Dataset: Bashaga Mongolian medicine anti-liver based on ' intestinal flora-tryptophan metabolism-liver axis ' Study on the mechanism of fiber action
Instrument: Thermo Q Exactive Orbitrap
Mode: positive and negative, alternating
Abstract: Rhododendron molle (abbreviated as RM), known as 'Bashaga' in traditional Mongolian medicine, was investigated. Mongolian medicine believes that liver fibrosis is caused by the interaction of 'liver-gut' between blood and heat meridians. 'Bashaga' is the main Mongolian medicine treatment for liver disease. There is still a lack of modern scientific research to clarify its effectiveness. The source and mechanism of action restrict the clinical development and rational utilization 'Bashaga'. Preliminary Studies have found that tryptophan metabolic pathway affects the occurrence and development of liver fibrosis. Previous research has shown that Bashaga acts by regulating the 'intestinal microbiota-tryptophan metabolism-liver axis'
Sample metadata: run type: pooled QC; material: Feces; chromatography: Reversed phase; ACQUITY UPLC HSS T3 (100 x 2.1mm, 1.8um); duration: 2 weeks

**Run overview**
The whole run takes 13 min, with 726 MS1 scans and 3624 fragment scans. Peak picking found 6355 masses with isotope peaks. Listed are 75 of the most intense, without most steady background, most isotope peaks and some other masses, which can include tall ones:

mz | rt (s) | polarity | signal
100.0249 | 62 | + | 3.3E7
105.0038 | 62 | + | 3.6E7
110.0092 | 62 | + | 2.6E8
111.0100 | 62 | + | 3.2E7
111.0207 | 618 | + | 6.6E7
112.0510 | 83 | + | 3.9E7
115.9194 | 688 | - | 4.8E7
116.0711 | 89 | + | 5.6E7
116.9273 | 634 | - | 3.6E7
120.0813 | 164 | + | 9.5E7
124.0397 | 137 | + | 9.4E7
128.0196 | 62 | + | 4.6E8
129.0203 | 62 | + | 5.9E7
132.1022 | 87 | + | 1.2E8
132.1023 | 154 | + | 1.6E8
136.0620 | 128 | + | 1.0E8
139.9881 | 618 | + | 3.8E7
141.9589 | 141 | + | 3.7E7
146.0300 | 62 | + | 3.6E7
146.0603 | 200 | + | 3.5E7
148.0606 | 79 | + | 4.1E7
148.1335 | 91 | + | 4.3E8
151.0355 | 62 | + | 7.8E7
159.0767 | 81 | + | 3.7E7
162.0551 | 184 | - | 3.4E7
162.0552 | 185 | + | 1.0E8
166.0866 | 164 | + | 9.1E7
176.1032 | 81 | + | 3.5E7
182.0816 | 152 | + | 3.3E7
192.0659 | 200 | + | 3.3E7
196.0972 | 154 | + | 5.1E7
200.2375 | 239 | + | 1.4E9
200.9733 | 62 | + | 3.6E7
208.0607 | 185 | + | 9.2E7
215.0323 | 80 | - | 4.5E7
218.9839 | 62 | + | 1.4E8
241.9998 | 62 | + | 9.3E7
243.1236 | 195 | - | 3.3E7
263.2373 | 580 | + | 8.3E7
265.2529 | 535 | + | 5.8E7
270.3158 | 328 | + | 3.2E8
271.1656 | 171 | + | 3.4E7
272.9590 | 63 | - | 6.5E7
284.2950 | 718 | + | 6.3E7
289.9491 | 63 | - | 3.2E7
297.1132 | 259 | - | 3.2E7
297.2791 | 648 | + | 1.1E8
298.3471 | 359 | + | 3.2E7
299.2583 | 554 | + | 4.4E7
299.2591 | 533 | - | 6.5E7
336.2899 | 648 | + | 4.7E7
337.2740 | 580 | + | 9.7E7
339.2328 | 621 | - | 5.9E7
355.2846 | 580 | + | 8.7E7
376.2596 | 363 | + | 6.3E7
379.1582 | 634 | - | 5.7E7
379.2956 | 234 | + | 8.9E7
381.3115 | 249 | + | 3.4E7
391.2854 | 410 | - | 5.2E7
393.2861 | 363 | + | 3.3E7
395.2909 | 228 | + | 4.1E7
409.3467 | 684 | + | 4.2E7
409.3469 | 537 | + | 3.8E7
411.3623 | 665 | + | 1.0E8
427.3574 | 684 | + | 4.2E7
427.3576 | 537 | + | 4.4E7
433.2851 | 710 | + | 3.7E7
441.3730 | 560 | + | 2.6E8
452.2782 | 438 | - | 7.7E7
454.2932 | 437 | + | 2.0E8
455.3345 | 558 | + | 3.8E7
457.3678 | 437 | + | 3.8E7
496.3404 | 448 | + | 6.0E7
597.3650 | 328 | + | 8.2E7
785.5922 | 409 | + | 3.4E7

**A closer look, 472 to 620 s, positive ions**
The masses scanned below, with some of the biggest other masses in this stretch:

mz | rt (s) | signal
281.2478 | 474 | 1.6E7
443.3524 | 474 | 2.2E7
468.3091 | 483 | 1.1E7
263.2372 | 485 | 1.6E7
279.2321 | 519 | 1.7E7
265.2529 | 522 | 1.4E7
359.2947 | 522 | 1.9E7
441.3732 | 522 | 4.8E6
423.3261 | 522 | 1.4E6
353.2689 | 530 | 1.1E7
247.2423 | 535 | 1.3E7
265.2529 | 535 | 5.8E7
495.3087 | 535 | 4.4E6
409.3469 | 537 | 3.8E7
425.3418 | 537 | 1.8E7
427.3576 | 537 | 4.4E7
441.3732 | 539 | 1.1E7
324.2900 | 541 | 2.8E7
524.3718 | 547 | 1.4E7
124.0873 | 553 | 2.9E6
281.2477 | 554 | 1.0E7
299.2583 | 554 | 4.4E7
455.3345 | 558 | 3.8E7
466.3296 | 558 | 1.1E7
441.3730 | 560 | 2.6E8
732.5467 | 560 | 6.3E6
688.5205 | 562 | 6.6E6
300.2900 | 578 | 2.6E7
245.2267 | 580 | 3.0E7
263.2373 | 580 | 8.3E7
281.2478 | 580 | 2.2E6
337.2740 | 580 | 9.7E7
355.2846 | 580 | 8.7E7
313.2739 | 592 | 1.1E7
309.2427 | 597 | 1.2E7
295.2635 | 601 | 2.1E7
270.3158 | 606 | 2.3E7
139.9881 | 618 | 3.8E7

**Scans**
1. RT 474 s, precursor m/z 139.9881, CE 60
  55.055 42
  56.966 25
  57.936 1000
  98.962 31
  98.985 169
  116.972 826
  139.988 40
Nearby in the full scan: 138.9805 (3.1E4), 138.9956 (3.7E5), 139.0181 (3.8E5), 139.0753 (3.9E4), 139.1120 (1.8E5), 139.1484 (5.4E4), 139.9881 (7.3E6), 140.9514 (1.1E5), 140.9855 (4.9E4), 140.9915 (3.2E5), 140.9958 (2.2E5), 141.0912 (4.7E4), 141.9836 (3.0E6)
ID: Likely inorganic or metal-containing ion. (p = 0.80)

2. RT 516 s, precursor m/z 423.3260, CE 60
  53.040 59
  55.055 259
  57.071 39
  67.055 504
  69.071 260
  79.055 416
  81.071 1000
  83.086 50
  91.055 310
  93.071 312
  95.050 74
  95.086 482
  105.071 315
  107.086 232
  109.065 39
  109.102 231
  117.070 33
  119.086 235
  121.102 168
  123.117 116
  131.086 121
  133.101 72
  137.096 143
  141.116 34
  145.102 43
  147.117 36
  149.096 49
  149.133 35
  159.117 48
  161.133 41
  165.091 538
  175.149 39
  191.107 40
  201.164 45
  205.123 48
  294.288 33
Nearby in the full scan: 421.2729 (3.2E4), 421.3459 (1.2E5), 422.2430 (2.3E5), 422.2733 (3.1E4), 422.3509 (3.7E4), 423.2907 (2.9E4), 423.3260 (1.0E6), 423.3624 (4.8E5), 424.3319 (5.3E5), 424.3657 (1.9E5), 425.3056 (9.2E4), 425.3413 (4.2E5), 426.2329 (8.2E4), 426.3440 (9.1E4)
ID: The ion is C29H43O2+. (p = 0.98). Likely class: Prenol lipids.
Fragment ions:
205.123 = C13H17O2+
201.164 = C15H21+
191.107 = C12H15O2+
165.091 = C10H13O2+
161.133 = C12H17+
159.117 = C12H15+
149.096 = C10H13O+
145.102 = C11H13+
137.096 = C9H13O+
133.101 = C10H13+
131.086 = C10H11+
123.117 = C9H15+
121.102 = C9H13+
119.086 = C9H11+
109.102 = C8H13+
107.086 = C8H11+
105.071 = C8H9+
95.086 = C7H11+
95.050 = C6H7O+
93.071 = C7H9+
91.055 = C7H7+
83.086 = C6H11+
81.071 = C6H9+
79.055 = C6H7+
69.071 = C5H9+
67.055 = C5H7+
55.055 = C4H7+
53.040 = C4H5+

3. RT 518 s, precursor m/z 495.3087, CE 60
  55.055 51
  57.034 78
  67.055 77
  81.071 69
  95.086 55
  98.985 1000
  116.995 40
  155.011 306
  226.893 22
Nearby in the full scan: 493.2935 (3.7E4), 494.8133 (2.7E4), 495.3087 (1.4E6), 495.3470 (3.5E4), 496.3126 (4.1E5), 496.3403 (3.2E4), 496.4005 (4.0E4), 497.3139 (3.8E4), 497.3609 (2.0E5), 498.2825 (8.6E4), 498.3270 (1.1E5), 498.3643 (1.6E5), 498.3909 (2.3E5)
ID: Ion C24H48O8P+, likely [M+H]+ of C24H47O8P; structure open. (p = 0.96). Likely class: Glycerophospholipids.
Fragment ions:
155.011 = C3H8O5P+
98.985 = H4O4P+
95.086 = C7H11+
81.071 = C6H9+
67.055 = C5H7+
57.034 = C3H5O+
55.055 = C4H7+

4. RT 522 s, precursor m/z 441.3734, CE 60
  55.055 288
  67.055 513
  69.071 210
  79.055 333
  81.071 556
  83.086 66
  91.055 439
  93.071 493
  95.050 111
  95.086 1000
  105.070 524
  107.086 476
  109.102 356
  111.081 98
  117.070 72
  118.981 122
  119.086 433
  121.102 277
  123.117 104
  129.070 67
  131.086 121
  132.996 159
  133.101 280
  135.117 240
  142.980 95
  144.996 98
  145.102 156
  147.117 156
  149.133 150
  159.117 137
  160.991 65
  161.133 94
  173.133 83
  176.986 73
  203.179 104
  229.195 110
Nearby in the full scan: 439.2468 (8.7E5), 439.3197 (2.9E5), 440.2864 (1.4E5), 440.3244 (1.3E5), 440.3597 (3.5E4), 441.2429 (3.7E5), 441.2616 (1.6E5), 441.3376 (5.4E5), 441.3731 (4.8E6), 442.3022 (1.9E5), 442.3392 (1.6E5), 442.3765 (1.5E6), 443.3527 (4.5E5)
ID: Ion C30H49O2+, likely [M+H]+ of C30H48O2; structure open. (p = 0.81). Likely class: Prenol lipids.
Structure candidates for C30H48O2 [M+H]+, most likely first:
Soyaspongenol C, CC1(C)C=CC2(C)CCC3(C)C(=CCC4C5(C)CCC(O)C(C)(CO)C5CCC43C)C2C1, p=0.08
betulone, C=C(C)C1CCC2(CO)CCC3(C)C(CCC4C5(C)CCC(=O)C(C)(C)C5CCC43C)C12, p=0.08
allobetulone, CC1(C)CCC23CCC4(C)C(CCC5C6(C)CCC(=O)C(C)(C)C6CCC54C)C2C1OC3, p=0.06
something else, p=0.78
Fragment ions:
173.133 = C13H17+
161.133 = C12H17+
159.117 = C12H15+
149.133 = C11H17+
147.117 = C11H15+
145.102 = C11H13+
135.117 = C10H15+
133.101 = C10H13+
131.086 = C10H11+
129.070 = C10H9+
123.117 = C9H15+
121.102 = C9H13+
119.086 = C9H11+
117.070 = C9H9+
111.081 = C7H11O+
109.102 = C8H13+
107.086 = C8H11+
105.070 = C8H9+
95.086 = C7H11+
95.050 = C6H7O+
93.071 = C7H9+
91.055 = C7H7+
83.086 = C6H11+
81.071 = C6H9+
79.055 = C6H7+
69.071 = C5H9+
67.055 = C5H7+
55.055 = C4H7+

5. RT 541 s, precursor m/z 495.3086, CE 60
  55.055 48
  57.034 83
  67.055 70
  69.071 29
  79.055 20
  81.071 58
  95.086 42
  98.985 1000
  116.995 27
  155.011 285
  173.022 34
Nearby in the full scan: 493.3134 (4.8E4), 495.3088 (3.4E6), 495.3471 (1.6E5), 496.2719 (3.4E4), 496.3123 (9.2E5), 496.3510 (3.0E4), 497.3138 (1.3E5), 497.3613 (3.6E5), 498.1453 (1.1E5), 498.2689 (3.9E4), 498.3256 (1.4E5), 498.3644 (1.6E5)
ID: Ion C24H48O8P+, likely [M+H]+ of C24H47O8P; structure open. (p = 0.96). Likely class: Glycerophospholipids.
Fragment ions:
155.011 = C3H8O5P+
98.985 = H4O4P+
95.086 = C7H11+
81.071 = C6H9+
67.055 = C5H7+
57.034 = C3H5O+
55.055 = C4H7+

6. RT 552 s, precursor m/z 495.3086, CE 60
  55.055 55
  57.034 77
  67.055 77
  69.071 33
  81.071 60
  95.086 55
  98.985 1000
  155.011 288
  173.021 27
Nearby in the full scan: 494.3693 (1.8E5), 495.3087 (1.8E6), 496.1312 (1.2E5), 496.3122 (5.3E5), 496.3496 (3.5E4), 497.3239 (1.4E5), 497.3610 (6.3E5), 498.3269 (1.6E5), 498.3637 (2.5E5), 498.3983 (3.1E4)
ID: Ion C24H48O8P+, likely [M+H]+ of C24H47O8P; structure open. (p = 0.97). Likely class: Glycerophospholipids.
Fragment ions:
155.011 = C3H8O5P+
98.985 = H4O4P+
95.086 = C7H11+
81.071 = C6H9+
67.055 = C5H7+
57.034 = C3H5O+
55.055 = C4H7+

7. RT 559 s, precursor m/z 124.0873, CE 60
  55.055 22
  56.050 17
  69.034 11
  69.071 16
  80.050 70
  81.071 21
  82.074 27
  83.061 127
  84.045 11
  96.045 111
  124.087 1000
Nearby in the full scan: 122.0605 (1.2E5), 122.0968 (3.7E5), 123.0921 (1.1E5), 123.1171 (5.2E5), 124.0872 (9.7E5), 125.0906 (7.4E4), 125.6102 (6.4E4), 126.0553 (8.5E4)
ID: Ion formula probably C6H10N3+. (p = 0.50).
Fragment ions:
124.087 = C6H10N3+ precursor
83.061 = C4H7N2+
80.050 = C5H6N+
69.071 = C5H9+
56.050 = C3H6N+
55.055 = C4H7+

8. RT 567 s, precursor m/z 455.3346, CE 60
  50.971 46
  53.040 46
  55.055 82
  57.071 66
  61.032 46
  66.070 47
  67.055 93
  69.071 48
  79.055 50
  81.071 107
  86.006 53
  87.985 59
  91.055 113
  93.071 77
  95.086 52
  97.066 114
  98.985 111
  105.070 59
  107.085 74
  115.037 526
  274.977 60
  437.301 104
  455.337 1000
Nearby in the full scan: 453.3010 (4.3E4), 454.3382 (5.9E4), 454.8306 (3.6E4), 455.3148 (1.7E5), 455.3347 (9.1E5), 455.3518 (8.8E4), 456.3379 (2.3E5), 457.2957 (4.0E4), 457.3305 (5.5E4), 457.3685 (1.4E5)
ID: Ion C24H48NaO6+, likely [M+Na]+ of C24H48O6; structure open. This scan alone may not settle the call. (p = 0.93).
Fragment ions:
455.337 = C24H48NaO6+ precursor
115.037 = C3H8NaO3+
107.085 = C8H11+
105.070 = C8H9+
97.066 = C6H9O+
95.086 = C7H11+
93.071 = C7H9+
91.055 = C7H7+
81.071 = C6H9+
79.055 = C6H7+
69.071 = C5H9+
67.055 = C5H7+
57.071 = C4H9+
55.055 = C4H7+
53.040 = C4H5+

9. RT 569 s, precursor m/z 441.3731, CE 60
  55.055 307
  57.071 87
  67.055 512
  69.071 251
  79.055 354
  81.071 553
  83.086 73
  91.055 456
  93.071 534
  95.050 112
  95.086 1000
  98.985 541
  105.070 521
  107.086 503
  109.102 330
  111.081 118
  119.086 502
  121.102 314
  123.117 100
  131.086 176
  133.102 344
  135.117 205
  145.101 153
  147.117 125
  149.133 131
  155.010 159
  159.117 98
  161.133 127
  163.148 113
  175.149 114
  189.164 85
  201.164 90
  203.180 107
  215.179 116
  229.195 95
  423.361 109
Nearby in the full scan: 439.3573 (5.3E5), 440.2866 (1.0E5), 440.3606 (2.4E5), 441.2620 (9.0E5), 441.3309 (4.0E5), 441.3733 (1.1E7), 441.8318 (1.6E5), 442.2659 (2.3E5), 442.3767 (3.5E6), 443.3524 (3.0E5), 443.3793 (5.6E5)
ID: Ion C30H49O2+, likely [M+H]+ of C30H48O2; structure open. (p = 0.81). Likely class: Prenol lipids.
Structure candidates for C30H48O2 [M+H]+, most likely first:
Soyaspongenol C, CC1(C)C=CC2(C)CCC3(C)C(=CCC4C5(C)CCC(O)C(C)(CO)C5CCC43C)C2C1, p=0.08
betulone, C=C(C)C1CCC2(CO)CCC3(C)C(CCC4C5(C)CCC(=O)C(C)(C)C5CCC43C)C12, p=0.08
allobetulone, CC1(C)CCC23CCC4(C)C(CCC5C6(C)CCC(=O)C(C)(C)C6CCC54C)C2C1OC3, p=0.06
something else, p=0.78
Fragment ions:
203.180 = C15H23+
201.164 = C15H21+
189.164 = C14H21+
175.149 = C13H19+
163.148 = C12H19+
161.133 = C12H17+
159.117 = C12H15+
149.133 = C11H17+
147.117 = C11H15+
145.101 = C11H13+
135.117 = C10H15+
133.102 = C10H13+
131.086 = C10H11+
123.117 = C9H15+
121.102 = C9H13+
119.086 = C9H11+
111.081 = C7H11O+
109.102 = C8H13+
107.086 = C8H11+
105.070 = C8H9+
95.086 = C7H11+
95.050 = C6H7O+
93.071 = C7H9+
91.055 = C7H7+
83.086 = C6H11+
81.071 = C6H9+
79.055 = C6H7+
69.071 = C5H9+
67.055 = C5H7+
57.071 = C4H9+
55.055 = C4H7+

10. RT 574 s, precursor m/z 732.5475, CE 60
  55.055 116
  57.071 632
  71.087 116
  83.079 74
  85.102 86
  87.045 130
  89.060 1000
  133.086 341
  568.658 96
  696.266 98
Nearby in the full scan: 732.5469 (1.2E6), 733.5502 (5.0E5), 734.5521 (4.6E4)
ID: Tentatively CCCCCCCCCCCCOCCOCCOCCOCCOCCOCCOCCOCCOCCOCCOCCOCCO or a related isomer (C36H74O13, [M+NH4]+). (p = 0.53). Likely class: Organooxygen compounds.
Fragment ions:
133.086 = C6H13O3+
89.060 = C4H9O2+
87.045 = C4H7O2+
85.102 = C6H13+
71.087 = C5H11+
57.071 = C4H9+
55.055 = C4H7+

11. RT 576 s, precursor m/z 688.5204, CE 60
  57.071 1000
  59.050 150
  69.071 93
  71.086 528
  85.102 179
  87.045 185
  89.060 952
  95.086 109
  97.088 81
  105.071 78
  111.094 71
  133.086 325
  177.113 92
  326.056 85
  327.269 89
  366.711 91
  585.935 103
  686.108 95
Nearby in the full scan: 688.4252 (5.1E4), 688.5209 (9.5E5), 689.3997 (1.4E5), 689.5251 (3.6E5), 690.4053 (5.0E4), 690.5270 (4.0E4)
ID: Tentatively CCCCCCCCCCCCOCCOCCOCCOCCOCCOCCOCCOCCOCCOCCOCCO or a related isomer (C34H70O12, [M+NH4]+). (p = 0.54). Likely class: Organooxygen compounds.
Fragment ions:
177.113 = C8H17O4+
133.086 = C6H13O3+
105.071 = C8H9+
95.086 = C7H11+
89.060 = C4H9O2+
87.045 = C4H7O2+
85.102 = C6H13+
71.086 = C5H11+
69.071 = C5H9+
59.050 = C3H7O+
57.071 = C4H9+

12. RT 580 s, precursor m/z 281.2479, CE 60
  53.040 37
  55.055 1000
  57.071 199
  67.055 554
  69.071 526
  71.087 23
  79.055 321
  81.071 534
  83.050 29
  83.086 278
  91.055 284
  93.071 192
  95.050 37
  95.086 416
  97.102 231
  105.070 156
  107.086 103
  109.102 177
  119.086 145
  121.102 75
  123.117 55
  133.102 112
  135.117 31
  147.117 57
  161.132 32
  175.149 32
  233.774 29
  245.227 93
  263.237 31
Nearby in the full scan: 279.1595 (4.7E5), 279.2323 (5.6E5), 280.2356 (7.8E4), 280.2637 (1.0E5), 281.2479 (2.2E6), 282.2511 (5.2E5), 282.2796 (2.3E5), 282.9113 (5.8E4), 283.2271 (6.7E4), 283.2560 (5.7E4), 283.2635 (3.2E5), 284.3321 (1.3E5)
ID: The ion is C18H33O2+. (p = 1.00). Likely class: Fatty Acyls.
Fragment ions:
245.227 = C18H29+
147.117 = C11H15+
133.102 = C10H13+
123.117 = C9H15+
121.102 = C9H13+
119.086 = C9H11+
109.102 = C8H13+
107.086 = C8H11+
105.070 = C8H9+
97.102 = C7H13+
95.086 = C7H11+
93.071 = C7H9+
91.055 = C7H7+
83.086 = C6H11+
81.071 = C6H9+
79.055 = C6H7+
69.071 = C5H9+
67.055 = C5H7+
57.071 = C4H9+
55.055 = C4H7+

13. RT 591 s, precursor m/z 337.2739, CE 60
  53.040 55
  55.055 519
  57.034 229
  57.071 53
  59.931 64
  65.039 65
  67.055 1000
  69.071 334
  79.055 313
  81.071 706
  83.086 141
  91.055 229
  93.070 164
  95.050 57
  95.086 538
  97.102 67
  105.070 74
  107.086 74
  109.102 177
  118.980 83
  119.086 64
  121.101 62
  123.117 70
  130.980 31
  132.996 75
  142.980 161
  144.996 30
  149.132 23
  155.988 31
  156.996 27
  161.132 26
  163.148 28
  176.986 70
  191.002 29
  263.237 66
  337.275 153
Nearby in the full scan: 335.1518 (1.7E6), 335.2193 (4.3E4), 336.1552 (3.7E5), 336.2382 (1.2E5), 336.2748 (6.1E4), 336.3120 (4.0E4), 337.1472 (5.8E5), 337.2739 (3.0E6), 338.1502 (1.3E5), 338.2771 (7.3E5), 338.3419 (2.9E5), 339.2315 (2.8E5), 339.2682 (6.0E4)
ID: Tentatively the lipid MG 18:2 (C21H38O4, [M+H-H2O]+). (p = 0.69).
Fragment ions:
337.275 = C21H37O3+ precursor
123.117 = C9H15+
121.101 = C9H13+
119.086 = C9H11+
109.102 = C8H13+
107.086 = C8H11+
105.070 = C8H9+
97.102 = C7H13+
95.086 = C7H11+
95.050 = C6H7O+
93.070 = C7H9+
91.055 = C7H7+
83.086 = C6H11+
81.071 = C6H9+
79.055 = C6H7+
69.071 = C5H9+
67.055 = C5H7+
65.039 = C5H5+
57.071 = C4H9+
57.034 = C3H5O+
55.055 = C4H7+
53.040 = C4H5+

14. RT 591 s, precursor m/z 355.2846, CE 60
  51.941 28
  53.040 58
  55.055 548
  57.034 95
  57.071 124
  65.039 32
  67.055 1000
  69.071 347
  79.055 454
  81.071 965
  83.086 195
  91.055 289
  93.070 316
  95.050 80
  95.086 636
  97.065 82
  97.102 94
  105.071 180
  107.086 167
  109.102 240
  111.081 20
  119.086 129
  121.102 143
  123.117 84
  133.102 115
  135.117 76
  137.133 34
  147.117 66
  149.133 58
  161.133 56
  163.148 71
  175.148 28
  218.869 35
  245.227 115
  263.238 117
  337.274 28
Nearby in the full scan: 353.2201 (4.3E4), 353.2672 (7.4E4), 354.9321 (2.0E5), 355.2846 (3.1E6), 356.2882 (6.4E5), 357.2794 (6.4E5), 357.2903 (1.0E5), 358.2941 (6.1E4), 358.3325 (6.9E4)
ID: Elutes with scan 13, and the two masses fit one molecule, C21H38O4, as [M+H-H2O]+ there and [M+H]+ here. So this ion is probably C21H39O4+.
Fragment ions:
263.238 = C18H31O+
245.227 = C18H29+
163.148 = C12H19+
161.133 = C12H17+
149.133 = C11H17+
147.117 = C11H15+
135.117 = C10H15+
133.102 = C10H13+
123.117 = C9H15+
121.102 = C9H13+
119.086 = C9H11+
109.102 = C8H13+
107.086 = C8H11+
105.071 = C8H9+
97.102 = C7H13+
97.065 = C6H9O+
95.086 = C7H11+
95.050 = C6H7O+
93.070 = C7H9+
91.055 = C7H7+
83.086 = C6H11+
81.071 = C6H9+
79.055 = C6H7+
69.071 = C5H9+
67.055 = C5H7+
57.071 = C4H9+
57.034 = C3H5O+
55.055 = C4H7+
53.040 = C4H5+

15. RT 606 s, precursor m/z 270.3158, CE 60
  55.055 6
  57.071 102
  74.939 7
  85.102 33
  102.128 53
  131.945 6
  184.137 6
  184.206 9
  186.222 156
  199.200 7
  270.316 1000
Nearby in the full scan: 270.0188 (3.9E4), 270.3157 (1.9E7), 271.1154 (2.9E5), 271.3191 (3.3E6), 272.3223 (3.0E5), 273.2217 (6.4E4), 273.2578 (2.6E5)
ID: The ion is C18H40N+. (p = 1.00). Likely class: Organonitrogen compounds.
Fragment ions:
270.316 = C18H40N+ precursor
102.128 = C6H16N+
85.102 = C6H13+
57.071 = C4H9+
55.055 = C4H7+

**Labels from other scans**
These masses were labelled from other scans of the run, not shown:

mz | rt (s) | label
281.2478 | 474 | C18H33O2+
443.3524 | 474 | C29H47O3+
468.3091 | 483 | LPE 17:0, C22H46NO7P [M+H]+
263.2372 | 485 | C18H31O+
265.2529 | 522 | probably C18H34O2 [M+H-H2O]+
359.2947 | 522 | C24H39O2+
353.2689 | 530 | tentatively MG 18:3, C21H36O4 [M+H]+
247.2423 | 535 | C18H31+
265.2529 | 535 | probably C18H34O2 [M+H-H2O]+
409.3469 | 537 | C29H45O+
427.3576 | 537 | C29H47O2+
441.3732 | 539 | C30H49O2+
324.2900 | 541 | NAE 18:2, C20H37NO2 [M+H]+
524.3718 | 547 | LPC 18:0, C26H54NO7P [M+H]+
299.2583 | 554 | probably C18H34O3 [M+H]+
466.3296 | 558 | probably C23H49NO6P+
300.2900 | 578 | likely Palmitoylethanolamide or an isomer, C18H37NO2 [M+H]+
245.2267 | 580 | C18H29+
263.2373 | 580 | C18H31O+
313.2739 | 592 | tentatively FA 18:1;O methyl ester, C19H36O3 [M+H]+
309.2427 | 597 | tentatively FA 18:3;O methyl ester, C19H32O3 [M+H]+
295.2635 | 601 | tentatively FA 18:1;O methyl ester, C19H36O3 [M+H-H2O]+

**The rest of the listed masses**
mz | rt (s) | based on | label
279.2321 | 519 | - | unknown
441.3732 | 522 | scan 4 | probably C30H48O2 [M+H]+
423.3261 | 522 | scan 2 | C29H43O2+
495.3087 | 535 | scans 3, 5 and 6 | probably C24H47O8P [M+H]+
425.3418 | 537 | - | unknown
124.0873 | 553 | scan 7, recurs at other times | tentatively C6H10N3+ (perhaps background, or a peak's tail)
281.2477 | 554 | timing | probably [M+H-H2O]+ of the molecule that gives 299.2583 (C18H34O3)
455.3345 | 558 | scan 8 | probably C24H48O6 [M+Na]+
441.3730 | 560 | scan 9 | probably C30H48O2 [M+H]+
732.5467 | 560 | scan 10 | tentatively CCCCCCCCCCCCOCCOCCOCCOCCOCCOCCOCCOCCOCCOCCOCCOCCO or an isomer, C36H74O13 [M+NH4]+, usually a lab contaminant
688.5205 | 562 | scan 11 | tentatively CCCCCCCCCCCCOCCOCCOCCOCCOCCOCCOCCOCCOCCOCCOCCO or an isomer, C34H70O12 [M+NH4]+, usually a lab contaminant
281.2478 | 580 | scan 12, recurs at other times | C18H33O2+ (perhaps background, or a peak's tail)
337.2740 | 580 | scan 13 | tentatively MG 18:2, C21H38O4 [M+H-H2O]+
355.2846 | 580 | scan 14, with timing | probably [M+H]+ of the molecule that gives 337.2740 (tentatively MG 18:2)
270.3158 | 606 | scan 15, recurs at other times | C18H40N+ (perhaps background, or a peak's tail)
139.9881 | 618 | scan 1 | probably an inorganic or metal-containing ion

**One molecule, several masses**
- At 554 s, 2 masses probably come from one molecule, C18H34O3: 299.2583 [M+H]+ and 281.2477 [M+H-H2O]+.
- At 580 s, 2 masses probably come from one molecule, tentatively MG 18:2 (C21H38O4): 337.2740 [M+H-H2O]+ and 355.2846 [M+H]+.